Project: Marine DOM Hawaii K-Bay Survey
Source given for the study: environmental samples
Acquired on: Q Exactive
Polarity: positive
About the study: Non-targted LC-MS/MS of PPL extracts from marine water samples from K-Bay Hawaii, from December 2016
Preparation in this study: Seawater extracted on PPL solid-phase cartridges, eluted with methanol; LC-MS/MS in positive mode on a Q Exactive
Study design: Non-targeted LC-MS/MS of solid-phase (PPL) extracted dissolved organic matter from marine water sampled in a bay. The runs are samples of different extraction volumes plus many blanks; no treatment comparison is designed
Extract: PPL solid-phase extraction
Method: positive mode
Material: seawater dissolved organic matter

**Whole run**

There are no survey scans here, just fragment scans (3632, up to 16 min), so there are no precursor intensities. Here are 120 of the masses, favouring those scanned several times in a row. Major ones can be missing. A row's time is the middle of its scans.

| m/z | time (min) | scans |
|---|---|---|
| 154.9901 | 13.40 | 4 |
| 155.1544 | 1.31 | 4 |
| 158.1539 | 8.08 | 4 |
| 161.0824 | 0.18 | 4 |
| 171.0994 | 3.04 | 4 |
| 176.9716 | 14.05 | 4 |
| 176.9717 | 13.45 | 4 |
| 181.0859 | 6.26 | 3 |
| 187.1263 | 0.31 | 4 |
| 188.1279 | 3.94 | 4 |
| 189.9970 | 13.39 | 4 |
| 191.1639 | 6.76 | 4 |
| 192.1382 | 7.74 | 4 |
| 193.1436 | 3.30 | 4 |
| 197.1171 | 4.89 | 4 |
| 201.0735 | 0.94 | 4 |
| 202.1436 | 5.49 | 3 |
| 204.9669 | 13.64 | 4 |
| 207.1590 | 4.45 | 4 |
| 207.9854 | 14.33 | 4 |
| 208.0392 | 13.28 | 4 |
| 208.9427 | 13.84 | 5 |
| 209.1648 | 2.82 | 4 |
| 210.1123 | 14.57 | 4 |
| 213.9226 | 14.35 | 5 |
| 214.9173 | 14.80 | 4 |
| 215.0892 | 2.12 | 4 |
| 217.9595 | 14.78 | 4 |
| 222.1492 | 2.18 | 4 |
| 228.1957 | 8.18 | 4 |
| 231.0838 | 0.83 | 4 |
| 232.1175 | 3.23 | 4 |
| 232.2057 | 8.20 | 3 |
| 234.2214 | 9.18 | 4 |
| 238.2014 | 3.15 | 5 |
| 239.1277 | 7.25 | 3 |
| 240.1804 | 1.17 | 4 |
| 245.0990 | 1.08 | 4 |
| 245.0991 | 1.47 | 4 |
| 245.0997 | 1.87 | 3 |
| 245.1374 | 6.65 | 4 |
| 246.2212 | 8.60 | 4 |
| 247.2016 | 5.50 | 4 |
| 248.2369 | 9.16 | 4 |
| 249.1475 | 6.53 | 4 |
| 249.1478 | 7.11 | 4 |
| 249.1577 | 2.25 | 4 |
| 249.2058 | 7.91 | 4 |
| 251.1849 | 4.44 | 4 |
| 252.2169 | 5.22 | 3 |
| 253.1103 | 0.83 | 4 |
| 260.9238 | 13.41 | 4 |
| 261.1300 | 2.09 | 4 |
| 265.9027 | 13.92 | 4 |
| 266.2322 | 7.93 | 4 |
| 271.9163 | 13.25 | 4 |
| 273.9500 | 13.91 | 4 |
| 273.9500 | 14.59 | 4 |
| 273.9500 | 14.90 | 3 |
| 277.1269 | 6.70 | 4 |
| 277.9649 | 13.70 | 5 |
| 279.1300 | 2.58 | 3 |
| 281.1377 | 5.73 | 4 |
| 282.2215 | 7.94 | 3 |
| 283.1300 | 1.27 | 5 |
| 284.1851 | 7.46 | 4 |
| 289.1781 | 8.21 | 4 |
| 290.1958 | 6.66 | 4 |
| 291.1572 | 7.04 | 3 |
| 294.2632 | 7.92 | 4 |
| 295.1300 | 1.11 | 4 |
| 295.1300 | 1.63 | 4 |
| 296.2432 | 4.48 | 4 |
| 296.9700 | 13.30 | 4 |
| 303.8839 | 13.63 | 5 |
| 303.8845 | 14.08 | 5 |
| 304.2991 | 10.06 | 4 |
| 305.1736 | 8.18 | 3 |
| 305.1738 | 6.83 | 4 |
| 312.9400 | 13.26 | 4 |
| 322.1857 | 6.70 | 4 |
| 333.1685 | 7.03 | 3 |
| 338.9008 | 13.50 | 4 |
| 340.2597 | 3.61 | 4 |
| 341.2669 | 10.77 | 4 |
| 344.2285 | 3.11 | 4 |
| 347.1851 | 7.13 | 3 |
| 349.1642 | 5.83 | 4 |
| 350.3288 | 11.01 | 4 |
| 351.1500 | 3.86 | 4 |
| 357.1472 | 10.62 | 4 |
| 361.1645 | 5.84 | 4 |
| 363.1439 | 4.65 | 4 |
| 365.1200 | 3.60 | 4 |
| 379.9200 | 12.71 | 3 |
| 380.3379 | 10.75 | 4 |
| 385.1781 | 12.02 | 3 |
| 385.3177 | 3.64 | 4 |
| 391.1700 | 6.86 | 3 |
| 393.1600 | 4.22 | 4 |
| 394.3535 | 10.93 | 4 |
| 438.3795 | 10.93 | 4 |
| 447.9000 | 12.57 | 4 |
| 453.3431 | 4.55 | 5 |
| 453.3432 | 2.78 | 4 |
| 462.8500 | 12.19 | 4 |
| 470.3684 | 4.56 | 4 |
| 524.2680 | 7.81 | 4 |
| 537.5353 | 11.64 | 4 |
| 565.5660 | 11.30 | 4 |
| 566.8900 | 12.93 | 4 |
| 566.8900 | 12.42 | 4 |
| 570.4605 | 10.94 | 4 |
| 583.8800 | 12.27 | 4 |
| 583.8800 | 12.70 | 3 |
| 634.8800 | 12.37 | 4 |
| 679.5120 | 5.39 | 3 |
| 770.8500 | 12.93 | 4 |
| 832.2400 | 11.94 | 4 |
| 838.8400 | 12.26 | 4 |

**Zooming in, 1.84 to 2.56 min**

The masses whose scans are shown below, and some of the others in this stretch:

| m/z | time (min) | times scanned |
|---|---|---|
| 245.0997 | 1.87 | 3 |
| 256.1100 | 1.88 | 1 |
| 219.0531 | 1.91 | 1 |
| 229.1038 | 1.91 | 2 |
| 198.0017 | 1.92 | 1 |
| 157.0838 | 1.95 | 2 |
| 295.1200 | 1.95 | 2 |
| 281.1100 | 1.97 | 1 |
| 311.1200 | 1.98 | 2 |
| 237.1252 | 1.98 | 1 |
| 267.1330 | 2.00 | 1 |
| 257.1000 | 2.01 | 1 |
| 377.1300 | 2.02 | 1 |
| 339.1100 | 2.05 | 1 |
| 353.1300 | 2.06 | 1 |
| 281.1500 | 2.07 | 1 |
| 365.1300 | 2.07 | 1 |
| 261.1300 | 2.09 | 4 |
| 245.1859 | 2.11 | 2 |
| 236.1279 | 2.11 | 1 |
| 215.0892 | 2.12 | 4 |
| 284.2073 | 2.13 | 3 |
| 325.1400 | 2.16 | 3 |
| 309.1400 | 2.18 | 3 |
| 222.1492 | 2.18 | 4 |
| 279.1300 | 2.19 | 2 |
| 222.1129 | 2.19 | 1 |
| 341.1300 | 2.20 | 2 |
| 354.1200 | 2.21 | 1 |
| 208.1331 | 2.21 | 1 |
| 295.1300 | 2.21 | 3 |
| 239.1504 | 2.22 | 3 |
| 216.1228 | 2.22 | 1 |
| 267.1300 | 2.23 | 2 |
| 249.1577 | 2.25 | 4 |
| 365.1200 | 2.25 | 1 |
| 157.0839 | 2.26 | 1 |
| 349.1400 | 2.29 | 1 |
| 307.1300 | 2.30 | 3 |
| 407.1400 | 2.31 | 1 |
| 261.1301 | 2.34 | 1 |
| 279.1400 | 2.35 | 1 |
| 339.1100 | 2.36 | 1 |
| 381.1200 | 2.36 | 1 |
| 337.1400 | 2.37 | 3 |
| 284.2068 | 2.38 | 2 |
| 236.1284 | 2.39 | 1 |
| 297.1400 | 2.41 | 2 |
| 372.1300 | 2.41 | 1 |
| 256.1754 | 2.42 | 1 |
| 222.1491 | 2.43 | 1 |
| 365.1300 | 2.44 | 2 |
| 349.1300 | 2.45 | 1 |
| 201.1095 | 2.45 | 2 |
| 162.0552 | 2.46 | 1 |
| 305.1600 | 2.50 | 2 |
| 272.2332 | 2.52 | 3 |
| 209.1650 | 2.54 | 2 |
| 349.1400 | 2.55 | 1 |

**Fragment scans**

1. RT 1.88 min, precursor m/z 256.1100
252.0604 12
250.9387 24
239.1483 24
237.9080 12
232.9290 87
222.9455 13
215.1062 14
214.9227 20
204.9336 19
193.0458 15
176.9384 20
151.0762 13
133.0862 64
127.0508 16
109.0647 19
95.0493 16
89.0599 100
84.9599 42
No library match. No confident formula. By mass alone: 89.0599 C4H9O2+.

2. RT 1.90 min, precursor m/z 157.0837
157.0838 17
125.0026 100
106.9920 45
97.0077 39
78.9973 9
Ion formula probably C6H14NaO3+. A better scan would help confirm this. Some main peaks are unassigned, so the spectrum may be mixed.

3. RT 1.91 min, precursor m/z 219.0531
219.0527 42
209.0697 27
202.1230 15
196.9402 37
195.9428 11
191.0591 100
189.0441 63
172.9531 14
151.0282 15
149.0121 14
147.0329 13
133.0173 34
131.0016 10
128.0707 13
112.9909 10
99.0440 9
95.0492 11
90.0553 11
Likely calcium adduct ion: CaC7H15O5+.

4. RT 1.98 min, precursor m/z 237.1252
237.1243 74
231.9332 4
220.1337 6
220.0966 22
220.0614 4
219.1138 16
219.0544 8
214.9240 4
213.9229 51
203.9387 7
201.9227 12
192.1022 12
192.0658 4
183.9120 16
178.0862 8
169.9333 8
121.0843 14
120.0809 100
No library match. No confident formula. Neutral losses: H2O to 219.1138. By mass alone: 120.0809 C8H10N+.

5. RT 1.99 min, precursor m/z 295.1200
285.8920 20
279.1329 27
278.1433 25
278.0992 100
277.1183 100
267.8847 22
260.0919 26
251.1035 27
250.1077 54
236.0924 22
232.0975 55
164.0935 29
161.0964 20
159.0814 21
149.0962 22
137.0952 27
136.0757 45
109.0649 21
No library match. No confident formula.

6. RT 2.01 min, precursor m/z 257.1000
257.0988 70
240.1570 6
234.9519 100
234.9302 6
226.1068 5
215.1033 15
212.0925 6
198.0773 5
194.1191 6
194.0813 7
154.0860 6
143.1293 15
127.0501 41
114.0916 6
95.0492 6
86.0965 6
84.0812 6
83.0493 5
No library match. No confident formula. By mass alone: 127.0501 C5H7N2O2+, 86.0965 C5H12N+, 84.0812 C5H10N+.

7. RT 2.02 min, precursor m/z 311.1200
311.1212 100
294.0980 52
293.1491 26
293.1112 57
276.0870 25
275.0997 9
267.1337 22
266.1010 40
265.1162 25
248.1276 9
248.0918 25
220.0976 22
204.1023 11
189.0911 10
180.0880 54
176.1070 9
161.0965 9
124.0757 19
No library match. No confident formula. Neutral losses: H2O to 293.1112, 2 H2O to 275.0997, CH2O2 to 265.1162.

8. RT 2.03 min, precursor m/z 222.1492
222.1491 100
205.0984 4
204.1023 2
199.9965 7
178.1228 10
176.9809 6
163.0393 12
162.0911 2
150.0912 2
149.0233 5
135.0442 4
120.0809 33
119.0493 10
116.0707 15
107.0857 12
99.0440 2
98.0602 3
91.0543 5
Ion formula probably C13H20NO2+.
Fragment ions:
  222.1491 C13H20NO2+ (precursor)
  178.1228 C11H16NO+ loss of C2H4O
  162.0911 C10H12NO+ loss of C3H8O
  150.0912 C9H12NO+ loss of C4H8O
  135.0442 C8H7O2+ loss of C5H13N
  120.0809 C8H10N+
  119.0493 C8H7O+
  116.0707 C5H10NO2+
  107.0857 C8H11+
  99.0440 C5H7O2+
  98.0602 C5H8NO+
  91.0543 C7H7+

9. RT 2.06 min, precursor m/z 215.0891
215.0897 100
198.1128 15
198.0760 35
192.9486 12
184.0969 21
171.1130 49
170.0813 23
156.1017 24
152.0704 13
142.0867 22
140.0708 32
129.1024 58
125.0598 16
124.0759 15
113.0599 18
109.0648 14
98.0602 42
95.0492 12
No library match. No confident formula.

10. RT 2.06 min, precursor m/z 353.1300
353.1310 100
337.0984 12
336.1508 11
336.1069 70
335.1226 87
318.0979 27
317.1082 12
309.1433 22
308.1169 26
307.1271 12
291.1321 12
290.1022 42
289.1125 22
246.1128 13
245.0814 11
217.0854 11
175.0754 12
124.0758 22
Ion formula probably C17H19F2N2O4+. A better scan would help confirm this.
Fragment ions:
  353.1310 C17H19F2N2O4+ (precursor)
  337.0984 C16H15F2N2O4+ loss of CH4
  335.1226 C17H17F2N2O3+ loss of H2O
  317.1082 C17H15F2N2O2+ loss of 2 H2O
  309.1433 C16H19F2N2O2+ loss of CO2
  308.1169 C15H17FN2O4+•
  307.1271 C16H17F2N2O2+ loss of CH2O2
  245.0814 C14H13O4+
  217.0854 C13H13O3+

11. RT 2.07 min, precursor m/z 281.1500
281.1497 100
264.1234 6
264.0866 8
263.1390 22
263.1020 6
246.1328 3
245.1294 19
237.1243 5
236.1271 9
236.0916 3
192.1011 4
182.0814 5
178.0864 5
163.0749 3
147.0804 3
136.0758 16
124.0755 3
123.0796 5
Ion formula probably C14H21N2O4+. A better scan would help confirm this.
Fragment ions:
  281.1497 C14H21N2O4+ (precursor)
  264.1234 C14H18NO4+ loss of NH3
  263.1390 C14H19N2O3+ loss of H2O
  245.1294 C14H17N2O2+ loss of 2 H2O
  237.1243 C12H17N2O3+ loss of C2H4O
  236.1271 C13H18NO3+ loss of CH3NO
  236.0916 C12H14NO4+ loss of C2H7N
  192.1011 C11H14NO2+ loss of C3H7NO2
  182.0814 C9H12NO3+ loss of C5H9NO
  178.0864 C10H12NO2+
  163.0749 C10H11O2+
  147.0804 C10H11O+
  136.0758 C8H10NO+
  124.0755 C7H10NO+
  123.0796 C8H11O+

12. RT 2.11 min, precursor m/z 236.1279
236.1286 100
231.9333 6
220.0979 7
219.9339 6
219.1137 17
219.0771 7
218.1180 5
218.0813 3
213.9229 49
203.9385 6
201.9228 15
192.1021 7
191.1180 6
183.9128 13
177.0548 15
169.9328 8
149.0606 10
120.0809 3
Ion formula probably C13H18NO3+. This spectrum alone may not be enough to confirm it.

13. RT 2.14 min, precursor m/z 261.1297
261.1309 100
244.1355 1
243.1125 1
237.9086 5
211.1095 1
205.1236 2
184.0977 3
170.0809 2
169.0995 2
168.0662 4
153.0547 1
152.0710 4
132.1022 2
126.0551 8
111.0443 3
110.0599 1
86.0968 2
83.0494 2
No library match. No confident formula.

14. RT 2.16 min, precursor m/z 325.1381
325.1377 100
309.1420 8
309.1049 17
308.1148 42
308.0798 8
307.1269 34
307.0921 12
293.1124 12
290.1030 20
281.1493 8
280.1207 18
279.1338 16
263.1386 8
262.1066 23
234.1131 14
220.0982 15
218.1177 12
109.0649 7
Likely formula C15H20N2O6 ([M+H]+, ion C15H21N2O6+).
Fragment ions:
  325.1377 C15H21N2O6+ (precursor)
  308.1148 C15H18NO6+ loss of NH3
  307.1269 C15H19N2O5+ loss of H2O
  293.1124 C14H17N2O5+ loss of CH4O
  290.1030 C15H16NO5+ loss of H2O + NH3
  281.1493 C14H21N2O4+ loss of CO2
  279.1338 C14H19N2O4+ loss of CH2O2
  263.1386 C14H19N2O3+ loss of CH2O3
  262.1066 C14H16NO4+ loss of CH5NO2
  234.1131 C13H16NO3+ loss of C2H5NO3
  220.0982 C12H14NO3+
  218.1177 C13H16NO2+
  109.0649 C7H9O+

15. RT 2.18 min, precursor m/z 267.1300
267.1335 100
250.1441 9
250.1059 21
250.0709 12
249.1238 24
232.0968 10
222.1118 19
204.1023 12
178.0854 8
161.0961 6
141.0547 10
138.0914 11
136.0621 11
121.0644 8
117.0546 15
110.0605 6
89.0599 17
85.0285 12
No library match. No confident formula. By mass alone: 117.0546 C5H9O3+, 89.0599 C4H9O2+, 85.0285 C4H5O2+.

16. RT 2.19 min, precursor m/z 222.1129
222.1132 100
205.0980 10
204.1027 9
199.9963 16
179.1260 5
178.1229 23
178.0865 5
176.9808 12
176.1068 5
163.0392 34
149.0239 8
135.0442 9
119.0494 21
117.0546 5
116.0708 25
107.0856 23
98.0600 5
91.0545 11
Likely formula C12H15NO3 ([M+H]+, ion C12H16NO3+).
Fragment ions:
  222.1132 C12H16NO3+ (precursor)
  204.1027 C12H14NO2+ loss of H2O
  178.1229 C11H16NO+ loss of CO2
  178.0865 C10H12NO2+ loss of C2H4O
  176.1068 C11H14NO+ loss of CH2O2
  163.0392 C9H7O3+ loss of C3H9N
  149.0239 C8H5O3+ loss of C4H11N
  135.0442 C8H7O2+ loss of C4H9NO
  119.0494 C8H7O+
  117.0546 C5H9O3+
  116.0708 C5H10NO2+
  107.0856 C8H11+
  98.0600 C5H8NO+
  91.0545 C7H7+

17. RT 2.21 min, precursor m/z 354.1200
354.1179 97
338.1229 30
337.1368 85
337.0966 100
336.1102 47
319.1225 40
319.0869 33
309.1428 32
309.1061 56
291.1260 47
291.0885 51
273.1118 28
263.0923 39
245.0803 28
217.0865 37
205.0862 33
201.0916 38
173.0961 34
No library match. No confident formula. Neutral losses: H2O to 336.1102.

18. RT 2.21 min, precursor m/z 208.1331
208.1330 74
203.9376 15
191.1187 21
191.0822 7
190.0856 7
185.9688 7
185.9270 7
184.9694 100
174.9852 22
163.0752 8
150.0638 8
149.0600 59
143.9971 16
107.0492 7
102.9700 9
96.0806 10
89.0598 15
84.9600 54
Ion formula probably C12H18NO2+. A better scan would help confirm this. Some main peaks are unassigned, so the spectrum may be mixed.

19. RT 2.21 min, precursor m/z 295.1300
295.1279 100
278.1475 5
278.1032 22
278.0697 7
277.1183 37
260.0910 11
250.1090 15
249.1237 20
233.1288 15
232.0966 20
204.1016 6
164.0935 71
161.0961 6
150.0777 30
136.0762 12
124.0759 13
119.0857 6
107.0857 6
Likely calcium adduct ion: CaC11H24N2O3Na+.

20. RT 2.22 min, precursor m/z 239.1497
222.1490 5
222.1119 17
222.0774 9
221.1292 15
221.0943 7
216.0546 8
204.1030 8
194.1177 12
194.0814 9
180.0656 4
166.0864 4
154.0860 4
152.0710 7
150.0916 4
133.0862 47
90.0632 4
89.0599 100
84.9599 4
[M+H]+ of C10H22O6; probably pentaethylene glycol, OCCOCCOCCOCCOCCO or a near isomer.
Possible structures for C10H22O6 [M+H]+ (probability):
  pentaethylene glycol, OCCOCCOCCOCCOCCO (37%)
  none of these (63%)
Fragment ions:
  133.0862 C6H13O3+
  89.0599 C4H9O2+

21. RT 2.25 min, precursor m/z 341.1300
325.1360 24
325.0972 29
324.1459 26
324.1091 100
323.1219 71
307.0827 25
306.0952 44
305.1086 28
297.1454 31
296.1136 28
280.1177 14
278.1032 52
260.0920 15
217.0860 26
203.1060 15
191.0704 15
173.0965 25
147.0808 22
Reads as metal adduct ion.

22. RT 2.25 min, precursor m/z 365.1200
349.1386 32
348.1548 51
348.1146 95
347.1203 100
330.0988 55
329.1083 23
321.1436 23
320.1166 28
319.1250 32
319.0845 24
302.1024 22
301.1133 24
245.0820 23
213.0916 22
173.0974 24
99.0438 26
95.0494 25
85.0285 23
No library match. No confident formula. By mass alone: 85.0285 C4H5O2+.

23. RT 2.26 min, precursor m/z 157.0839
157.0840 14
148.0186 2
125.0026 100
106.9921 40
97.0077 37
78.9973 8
Ion formula probably C6H14NaO3+. This spectrum alone may not be enough to confirm it. Some main peaks are unassigned, so the spectrum may be mixed.

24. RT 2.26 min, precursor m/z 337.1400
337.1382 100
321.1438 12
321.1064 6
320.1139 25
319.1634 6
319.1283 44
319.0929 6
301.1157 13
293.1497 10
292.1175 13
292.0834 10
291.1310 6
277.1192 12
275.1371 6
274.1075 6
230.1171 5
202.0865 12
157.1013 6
Ion formula probably C16H21N2O6+. A better scan would help confirm this.
Fragment ions:
  337.1382 C16H21N2O6+ (precursor)
  321.1064 C15H17N2O6+ loss of CH4
  320.1139 C16H18NO6+ loss of NH3
  319.1283 C16H19N2O5+ loss of H2O
  293.1497 C15H21N2O4+ loss of CO2
  292.1175 C15H18NO5+ loss of CH3NO
  292.0834 C14H14NO6+ loss of C2H7N
  277.1192 C14H17N2O4+ loss of C2H4O2
  274.1075 C15H16NO4+ loss of CH5NO2
  230.1171 C14H16NO2+
  202.0865 C12H12NO2+
  157.1013 C12H13+

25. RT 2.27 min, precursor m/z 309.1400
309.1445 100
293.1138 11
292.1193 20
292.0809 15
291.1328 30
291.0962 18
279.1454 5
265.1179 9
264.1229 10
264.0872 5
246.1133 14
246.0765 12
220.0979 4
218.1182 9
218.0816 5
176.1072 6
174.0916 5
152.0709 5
Likely calcium adduct ion: CaC12H29O4S+.

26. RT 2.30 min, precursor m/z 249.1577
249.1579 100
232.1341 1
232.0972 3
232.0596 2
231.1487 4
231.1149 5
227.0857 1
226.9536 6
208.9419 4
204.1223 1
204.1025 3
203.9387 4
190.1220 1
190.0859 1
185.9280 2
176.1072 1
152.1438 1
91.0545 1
Ion formula C12H22N2NaO2+; adduct and structure open. Another ion of the same compound would help confirm this.

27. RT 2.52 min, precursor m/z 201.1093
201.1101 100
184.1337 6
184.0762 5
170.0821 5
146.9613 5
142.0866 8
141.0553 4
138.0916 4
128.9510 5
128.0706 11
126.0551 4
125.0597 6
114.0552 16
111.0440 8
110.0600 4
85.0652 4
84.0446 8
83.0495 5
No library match. No confident formula.

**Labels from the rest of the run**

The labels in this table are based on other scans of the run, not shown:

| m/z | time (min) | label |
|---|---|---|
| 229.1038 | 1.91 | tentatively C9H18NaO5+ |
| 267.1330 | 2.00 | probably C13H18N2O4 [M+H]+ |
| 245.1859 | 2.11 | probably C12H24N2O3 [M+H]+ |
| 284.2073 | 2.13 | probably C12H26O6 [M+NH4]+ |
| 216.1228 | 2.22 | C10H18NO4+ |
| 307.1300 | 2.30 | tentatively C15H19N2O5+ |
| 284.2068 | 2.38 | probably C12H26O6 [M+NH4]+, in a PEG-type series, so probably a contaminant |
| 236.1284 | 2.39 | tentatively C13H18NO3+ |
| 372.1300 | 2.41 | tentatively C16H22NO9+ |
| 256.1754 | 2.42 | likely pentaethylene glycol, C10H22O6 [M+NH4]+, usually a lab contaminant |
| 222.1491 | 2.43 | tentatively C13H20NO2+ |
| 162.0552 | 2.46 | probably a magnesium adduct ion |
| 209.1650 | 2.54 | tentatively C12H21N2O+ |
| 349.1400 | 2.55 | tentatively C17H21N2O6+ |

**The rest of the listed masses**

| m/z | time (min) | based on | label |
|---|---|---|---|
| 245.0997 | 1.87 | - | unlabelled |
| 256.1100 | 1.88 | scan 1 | unlabelled |
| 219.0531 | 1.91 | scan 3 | probably a calcium adduct ion |
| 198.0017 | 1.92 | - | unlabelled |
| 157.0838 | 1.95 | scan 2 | tentatively C6H14NaO3+ (the spectrum may be mixed) |
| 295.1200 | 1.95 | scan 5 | unlabelled |
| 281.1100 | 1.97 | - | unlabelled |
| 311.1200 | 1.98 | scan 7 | unlabelled |
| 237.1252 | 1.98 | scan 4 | unlabelled |
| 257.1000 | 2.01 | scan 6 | unlabelled |
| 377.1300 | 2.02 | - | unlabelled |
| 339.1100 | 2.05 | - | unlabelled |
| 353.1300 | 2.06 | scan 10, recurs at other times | tentatively C17H19F2N2O4+ (perhaps background, or a peak's tail) |
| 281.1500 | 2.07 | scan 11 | tentatively C14H21N2O4+ |
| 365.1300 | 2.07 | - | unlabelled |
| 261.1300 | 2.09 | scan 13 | unlabelled |
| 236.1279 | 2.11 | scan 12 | tentatively C13H18NO3+ |
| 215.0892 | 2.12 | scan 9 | unlabelled |
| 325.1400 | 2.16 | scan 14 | probably C15H20N2O6 [M+H]+ |
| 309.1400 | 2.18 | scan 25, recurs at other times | probably a calcium adduct ion (perhaps background, or a peak's tail) |
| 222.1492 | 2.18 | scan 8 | tentatively C13H20NO2+ |
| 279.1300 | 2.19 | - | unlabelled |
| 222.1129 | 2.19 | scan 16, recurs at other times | probably C12H15NO3 [M+H]+ (perhaps background, or a peak's tail) |
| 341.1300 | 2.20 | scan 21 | probably a metal adduct ion |
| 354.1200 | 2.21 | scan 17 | unlabelled |
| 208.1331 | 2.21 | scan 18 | tentatively C12H18NO2+ (the spectrum may be mixed) |
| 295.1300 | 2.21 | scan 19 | probably a calcium adduct ion |
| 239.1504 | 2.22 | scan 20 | likely pentaethylene glycol or an isomer, C10H22O6 [M+H]+, usually a lab contaminant |
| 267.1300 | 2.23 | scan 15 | unlabelled |
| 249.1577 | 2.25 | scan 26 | probably C12H22N2NaO2+ |
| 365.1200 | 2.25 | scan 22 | unlabelled |
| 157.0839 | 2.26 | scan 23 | tentatively C6H14NaO3+ (the spectrum may be mixed) |
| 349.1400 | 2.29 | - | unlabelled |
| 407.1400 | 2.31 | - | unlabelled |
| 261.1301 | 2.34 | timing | probably [M+Na]+ of the molecule that gives 256.1754 (likely pentaethylene glycol), usually a lab contaminant |
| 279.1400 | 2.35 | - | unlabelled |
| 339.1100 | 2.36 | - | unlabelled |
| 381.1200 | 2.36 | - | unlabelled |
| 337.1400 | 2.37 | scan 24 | tentatively C16H21N2O6+ |
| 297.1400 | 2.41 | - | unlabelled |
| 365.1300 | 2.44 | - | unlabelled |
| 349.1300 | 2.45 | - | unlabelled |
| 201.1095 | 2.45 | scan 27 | unlabelled |
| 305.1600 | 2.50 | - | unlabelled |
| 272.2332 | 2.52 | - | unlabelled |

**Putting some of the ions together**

- At 2.42 min, 2 masses probably come from one molecule, likely pentaethylene glycol (C10H22O6), usually a lab contaminant: 256.1754 [M+NH4]+ and 261.1301 [M+Na]+.